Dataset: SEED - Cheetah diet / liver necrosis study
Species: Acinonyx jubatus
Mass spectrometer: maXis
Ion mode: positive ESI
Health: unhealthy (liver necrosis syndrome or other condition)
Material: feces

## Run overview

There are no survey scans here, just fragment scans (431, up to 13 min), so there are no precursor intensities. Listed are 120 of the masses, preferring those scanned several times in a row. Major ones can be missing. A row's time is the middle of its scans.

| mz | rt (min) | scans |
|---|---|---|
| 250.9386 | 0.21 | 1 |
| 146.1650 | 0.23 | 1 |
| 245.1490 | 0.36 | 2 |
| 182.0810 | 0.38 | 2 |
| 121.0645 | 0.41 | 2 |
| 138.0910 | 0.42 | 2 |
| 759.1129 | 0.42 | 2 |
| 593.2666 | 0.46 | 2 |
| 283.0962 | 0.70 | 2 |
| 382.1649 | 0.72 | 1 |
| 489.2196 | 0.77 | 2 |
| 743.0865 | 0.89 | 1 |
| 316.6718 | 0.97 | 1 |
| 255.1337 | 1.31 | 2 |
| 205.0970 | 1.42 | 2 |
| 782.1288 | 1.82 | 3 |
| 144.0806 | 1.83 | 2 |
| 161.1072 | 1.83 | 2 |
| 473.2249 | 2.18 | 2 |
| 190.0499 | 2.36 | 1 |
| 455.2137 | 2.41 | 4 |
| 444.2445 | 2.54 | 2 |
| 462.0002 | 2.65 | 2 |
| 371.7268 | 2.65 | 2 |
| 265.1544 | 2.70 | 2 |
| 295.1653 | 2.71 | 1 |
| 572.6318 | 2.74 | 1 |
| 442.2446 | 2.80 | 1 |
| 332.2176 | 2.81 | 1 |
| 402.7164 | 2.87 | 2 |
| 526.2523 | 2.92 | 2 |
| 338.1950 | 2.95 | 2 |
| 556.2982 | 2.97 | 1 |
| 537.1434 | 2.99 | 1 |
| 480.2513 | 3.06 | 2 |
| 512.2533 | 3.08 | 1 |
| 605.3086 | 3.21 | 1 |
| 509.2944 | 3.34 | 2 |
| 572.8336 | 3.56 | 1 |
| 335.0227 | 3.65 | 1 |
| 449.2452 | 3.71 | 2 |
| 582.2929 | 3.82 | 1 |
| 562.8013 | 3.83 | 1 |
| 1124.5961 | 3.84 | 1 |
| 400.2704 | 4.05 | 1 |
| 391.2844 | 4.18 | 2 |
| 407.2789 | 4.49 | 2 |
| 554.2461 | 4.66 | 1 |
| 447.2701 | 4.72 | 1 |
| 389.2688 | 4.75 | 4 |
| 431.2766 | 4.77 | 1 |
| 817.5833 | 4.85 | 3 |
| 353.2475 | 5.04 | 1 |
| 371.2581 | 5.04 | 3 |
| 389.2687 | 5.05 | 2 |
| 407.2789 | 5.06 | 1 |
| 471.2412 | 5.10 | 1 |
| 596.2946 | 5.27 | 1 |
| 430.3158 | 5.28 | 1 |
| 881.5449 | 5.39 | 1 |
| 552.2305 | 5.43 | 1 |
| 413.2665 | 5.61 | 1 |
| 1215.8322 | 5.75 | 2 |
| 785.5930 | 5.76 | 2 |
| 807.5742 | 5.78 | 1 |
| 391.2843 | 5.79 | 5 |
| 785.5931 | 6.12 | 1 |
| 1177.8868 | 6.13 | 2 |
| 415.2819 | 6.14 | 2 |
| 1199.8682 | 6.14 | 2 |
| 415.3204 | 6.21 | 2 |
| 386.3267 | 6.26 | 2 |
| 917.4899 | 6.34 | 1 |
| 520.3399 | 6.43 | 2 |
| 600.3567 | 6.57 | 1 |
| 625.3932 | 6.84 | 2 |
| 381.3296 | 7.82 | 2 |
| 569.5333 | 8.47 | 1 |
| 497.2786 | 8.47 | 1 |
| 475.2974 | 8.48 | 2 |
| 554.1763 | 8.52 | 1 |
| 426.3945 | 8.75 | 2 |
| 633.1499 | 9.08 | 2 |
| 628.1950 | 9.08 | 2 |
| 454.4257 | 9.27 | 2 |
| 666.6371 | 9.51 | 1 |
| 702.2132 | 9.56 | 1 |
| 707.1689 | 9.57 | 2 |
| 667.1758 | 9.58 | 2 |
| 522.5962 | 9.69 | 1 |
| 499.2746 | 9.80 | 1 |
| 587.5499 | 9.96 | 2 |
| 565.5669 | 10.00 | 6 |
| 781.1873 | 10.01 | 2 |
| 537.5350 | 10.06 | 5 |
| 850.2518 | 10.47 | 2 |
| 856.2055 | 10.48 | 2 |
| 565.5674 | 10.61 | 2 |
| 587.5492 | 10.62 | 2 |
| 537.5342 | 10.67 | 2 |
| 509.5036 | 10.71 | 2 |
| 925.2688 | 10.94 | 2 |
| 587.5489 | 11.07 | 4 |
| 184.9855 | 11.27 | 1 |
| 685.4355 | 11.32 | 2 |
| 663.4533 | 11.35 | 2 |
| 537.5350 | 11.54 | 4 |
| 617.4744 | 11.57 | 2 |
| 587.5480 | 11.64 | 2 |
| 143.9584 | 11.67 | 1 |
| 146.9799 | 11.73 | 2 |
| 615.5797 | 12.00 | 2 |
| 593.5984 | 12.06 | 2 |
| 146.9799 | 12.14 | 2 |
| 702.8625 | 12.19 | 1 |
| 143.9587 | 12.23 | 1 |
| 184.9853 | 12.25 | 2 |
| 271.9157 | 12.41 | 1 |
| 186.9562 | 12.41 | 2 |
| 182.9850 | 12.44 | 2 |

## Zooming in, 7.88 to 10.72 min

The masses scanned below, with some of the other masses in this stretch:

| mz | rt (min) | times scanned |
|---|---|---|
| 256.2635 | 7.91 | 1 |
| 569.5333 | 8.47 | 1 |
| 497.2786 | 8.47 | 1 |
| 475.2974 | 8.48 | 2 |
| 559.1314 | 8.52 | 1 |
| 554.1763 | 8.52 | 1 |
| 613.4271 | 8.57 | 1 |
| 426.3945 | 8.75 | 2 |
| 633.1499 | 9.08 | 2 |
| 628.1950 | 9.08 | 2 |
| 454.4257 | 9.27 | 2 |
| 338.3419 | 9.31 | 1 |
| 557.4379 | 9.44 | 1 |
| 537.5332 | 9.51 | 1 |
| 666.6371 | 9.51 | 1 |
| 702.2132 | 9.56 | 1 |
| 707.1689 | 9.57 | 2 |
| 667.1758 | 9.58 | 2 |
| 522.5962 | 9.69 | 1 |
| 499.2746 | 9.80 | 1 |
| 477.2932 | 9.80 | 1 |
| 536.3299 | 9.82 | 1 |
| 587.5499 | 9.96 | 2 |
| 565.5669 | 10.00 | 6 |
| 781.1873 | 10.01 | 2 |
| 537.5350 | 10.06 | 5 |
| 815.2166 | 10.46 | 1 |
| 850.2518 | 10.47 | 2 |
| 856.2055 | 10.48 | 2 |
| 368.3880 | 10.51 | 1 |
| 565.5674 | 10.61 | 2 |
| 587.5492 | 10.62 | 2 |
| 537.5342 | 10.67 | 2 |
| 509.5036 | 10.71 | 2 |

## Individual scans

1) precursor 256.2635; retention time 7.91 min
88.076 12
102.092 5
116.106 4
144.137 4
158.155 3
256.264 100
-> Ion C16H34NO+, likely [M+H]+ of C16H33NO; structure open.

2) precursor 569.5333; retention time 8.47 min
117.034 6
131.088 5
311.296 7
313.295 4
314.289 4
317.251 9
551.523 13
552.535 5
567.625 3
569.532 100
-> Reads as inorganic or metal-containing ion. This scan alone may not settle the call. Estimated probability 0.78.

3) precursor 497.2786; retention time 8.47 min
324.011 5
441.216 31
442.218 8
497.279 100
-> Tentatively bis(2,4-ditert-butylphenyl) hydrogen phosphate, CC(C)(C)c1ccc(OP(=O)(O)Oc2ccc(C(C)(C)C)cc2C(C)(C)C)c(C(C)(C)C)c1 (C28H43O4P, [M+Na]+). Estimated probability 0.51. Likely class: Organic phosphoric acids and derivatives. Another ion of the same compound would help confirm this.
Peak formulas, by exact mass: m/z 441.216 C24H35NaO4P+; m/z 497.279 C28H43NaO4P+ precursor

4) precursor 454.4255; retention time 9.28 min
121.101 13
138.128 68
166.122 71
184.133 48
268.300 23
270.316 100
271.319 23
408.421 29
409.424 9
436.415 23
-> [M+H]+ of C28H55NO3; a weak lead is 10-(octadecylamino)-10-oxodecanoic acid, CCCCCCCCCCCCCCCCCCNC(=O)CCCCCCCCC(=O)O or something close to it. Estimated probability 0.69. Likely class: Fatty Acyls.
Peak formulas, by exact mass: m/z 121.101 C9H13+; m/z 138.128 C9H16N+; m/z 166.122 C10H16NO+; m/z 184.133 C10H18NO2+; m/z 268.300 C18H38N+; m/z 270.316 C18H40N+; m/z 408.421 C27H54NO+; m/z 436.415 C28H54NO2+

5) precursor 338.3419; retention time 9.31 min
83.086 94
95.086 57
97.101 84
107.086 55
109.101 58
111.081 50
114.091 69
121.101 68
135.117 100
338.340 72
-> Ion C22H44NO+, likely [M+H]+ of C22H43NO; structure open. Estimated probability 0.96. Likely class: Fatty Acyls.
Peak formulas, by exact mass: m/z 83.086 C6H11+; m/z 95.086 C7H11+; m/z 97.101 C7H13+; m/z 107.086 C8H11+; m/z 109.101 C8H13+; m/z 111.081 C7H11O+; m/z 114.091 C6H12NO+; m/z 121.101 C9H13+; m/z 135.117 C10H15+; m/z 338.340 C22H44NO+ precursor

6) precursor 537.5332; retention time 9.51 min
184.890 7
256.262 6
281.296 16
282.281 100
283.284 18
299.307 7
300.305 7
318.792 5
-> The ion is C34H69N2O2+. This scan alone may not settle the call.

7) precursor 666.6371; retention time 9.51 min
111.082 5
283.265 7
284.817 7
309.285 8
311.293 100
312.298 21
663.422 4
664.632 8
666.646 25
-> Reads as siloxane background ion. This scan alone may not settle the call. Estimated probability 0.93.

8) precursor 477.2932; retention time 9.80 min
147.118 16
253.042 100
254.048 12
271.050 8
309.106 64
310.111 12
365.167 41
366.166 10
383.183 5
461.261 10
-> Tentative formulas, best first: C30H41N2OS+, score 0.28.

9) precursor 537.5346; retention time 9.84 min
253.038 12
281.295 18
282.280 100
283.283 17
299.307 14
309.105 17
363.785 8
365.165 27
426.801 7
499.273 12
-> [M+H]+ of C34H68N2O2; a weak lead is N-[2-(hexadecanoylamino)ethyl]hexadecanamide, CCCCCCCCCCCCCCCC(=O)NCCNC(=O)CCCCCCCCCCCCCCC or something close to it. Estimated probability 0.60.
Peak formulas, by exact mass: m/z 281.295 C18H37N2+; m/z 282.280 C18H36NO+

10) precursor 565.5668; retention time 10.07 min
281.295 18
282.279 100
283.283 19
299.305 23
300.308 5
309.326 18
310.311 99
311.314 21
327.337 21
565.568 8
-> Likely N-[2-(hexadecanoylamino)ethyl]octadecanamide, CCCCCCCCCCCCCCCCCC(=O)NCCNC(=O)CCCCCCCCCCCCCCC or a close isomer (C36H72N2O2, [M+H]+). Estimated probability 0.73. Likely class: Fatty Acyls.
Peak formulas, by exact mass: m/z 281.295 C18H37N2+; m/z 282.279 C18H36NO+; m/z 299.305 C18H39N2O+; m/z 309.326 C20H41N2+; m/z 310.311 C20H40NO+; m/z 327.337 C20H43N2O+; m/z 565.568 C36H73N2O2+ precursor

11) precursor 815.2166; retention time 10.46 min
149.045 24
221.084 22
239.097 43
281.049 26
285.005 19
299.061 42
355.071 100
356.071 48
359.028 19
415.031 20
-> Small ions: 149.045 C5H9O5+.

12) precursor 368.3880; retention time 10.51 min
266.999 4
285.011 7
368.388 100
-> Reads as siloxane background ion. Estimated probability 0.95.

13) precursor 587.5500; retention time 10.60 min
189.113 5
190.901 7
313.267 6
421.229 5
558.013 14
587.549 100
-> The ion is C36H72N2NaO2+. Another ion of the same compound would help confirm this.

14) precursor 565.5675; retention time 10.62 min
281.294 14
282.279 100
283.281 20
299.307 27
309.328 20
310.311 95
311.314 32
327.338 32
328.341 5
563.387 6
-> Best ion formula, uncertain: C36H73N2O2+. The call may need more than this one scan. Estimated probability 0.82.
Peak formulas, by exact mass: m/z 281.294 C18H37N2+; m/z 282.279 C18H36NO+; m/z 310.311 C20H40NO+
Candidates for C36H72N2O2 [M+H]+, with the chance of each: 11% N-[2-(hexadecanoylamino)ethyl]octadecanamide, CCCCCCCCCCCCCCCCCC(=O)NCCNC(=O)CCCCCCCCCCCCCCC; 5% CCCCCCCCCCCCCCCC(=O)NCCN(CC)C(=O)CCCCCCCCCCCCCCC (in silico); 84% none of these

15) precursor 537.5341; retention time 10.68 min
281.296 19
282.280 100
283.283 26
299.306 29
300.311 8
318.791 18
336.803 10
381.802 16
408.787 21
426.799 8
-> [M+H]+ of C34H68N2O2; a weak lead is N-[2-(hexadecanoylamino)ethyl]hexadecanamide, CCCCCCCCCCCCCCCC(=O)NCCNC(=O)CCCCCCCCCCCCCCC or something close to it. Estimated probability 0.64. Likely class: Fatty Acyls.
Peak formulas, by exact mass: m/z 282.280 C18H36NO+; m/z 299.306 C18H39N2O+

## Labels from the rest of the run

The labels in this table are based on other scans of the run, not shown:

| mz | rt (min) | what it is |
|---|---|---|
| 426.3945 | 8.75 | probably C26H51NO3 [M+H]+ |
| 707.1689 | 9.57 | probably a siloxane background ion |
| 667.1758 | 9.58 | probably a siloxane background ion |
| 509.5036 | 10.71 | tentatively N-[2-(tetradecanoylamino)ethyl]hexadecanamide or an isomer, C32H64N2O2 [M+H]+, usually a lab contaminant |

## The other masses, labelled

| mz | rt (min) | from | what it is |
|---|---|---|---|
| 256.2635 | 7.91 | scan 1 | probably C16H33NO [M+H]+ |
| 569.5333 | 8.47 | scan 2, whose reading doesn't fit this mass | not assigned |
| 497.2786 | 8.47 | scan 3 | tentatively bis(2,4-ditert-butylphenyl) hydrogen phosphate, C28H43O4P [M+Na]+, usually a lab contaminant |
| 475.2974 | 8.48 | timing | probably [M+H]+ of the molecule that gives 497.2786 (C28H43O4P), usually a lab contaminant |
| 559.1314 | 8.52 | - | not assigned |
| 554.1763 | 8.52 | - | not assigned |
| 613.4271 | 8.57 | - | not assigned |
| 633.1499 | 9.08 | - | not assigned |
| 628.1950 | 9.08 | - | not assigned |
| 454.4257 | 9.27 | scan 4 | tentatively 10-(octadecylamino)-10-oxodecanoic acid or an isomer, C28H55NO3 [M+H]+, usually a lab contaminant |
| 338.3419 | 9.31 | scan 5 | probably C22H43NO [M+H]+ |
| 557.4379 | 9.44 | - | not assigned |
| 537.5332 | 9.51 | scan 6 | probably C34H69N2O2+ |
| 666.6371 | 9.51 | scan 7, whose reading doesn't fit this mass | not assigned |
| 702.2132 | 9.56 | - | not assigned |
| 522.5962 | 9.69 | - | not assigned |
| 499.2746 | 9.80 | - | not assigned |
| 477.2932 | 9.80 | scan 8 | not assigned |
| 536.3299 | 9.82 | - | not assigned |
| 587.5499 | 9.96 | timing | probably [M+Na]+ of the molecule that gives 565.5669 (likely N-[2-(hexadecanoylamino)ethyl]octadecanamide or an isomer), usually a lab contaminant |
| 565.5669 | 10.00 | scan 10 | likely N-[2-(hexadecanoylamino)ethyl]octadecanamide or an isomer, C36H72N2O2 [M+H]+, usually a lab contaminant |
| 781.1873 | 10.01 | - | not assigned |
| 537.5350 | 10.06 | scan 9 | tentatively N-[2-(hexadecanoylamino)ethyl]hexadecanamide or an isomer, C34H68N2O2 [M+H]+, usually a lab contaminant |
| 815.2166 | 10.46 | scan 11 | not assigned |
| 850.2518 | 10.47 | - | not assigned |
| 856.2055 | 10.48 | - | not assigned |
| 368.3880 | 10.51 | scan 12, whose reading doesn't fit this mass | not assigned |
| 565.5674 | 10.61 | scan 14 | tentatively C36H73N2O2+ |
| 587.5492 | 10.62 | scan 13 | probably C36H72N2NaO2+ |
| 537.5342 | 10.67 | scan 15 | tentatively N-[2-(hexadecanoylamino)ethyl]hexadecanamide or an isomer, C34H68N2O2 [M+H]+, usually a lab contaminant |

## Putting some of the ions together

- At 8.47 min, 2 masses probably come from one molecule, tentatively bis(2,4-ditert-butylphenyl) hydrogen phosphate (C28H43O4P), usually a lab contaminant: 497.2786 [M+Na]+ and 475.2974 [M+H]+.
- At 10.00 min, 2 masses probably come from one molecule, likely N-[2-(hexadecanoylamino)ethyl]octadecanamide or an isomer (C36H72N2O2), usually a lab contaminant: 565.5669 [M+H]+ and 587.5499 [M+Na]+.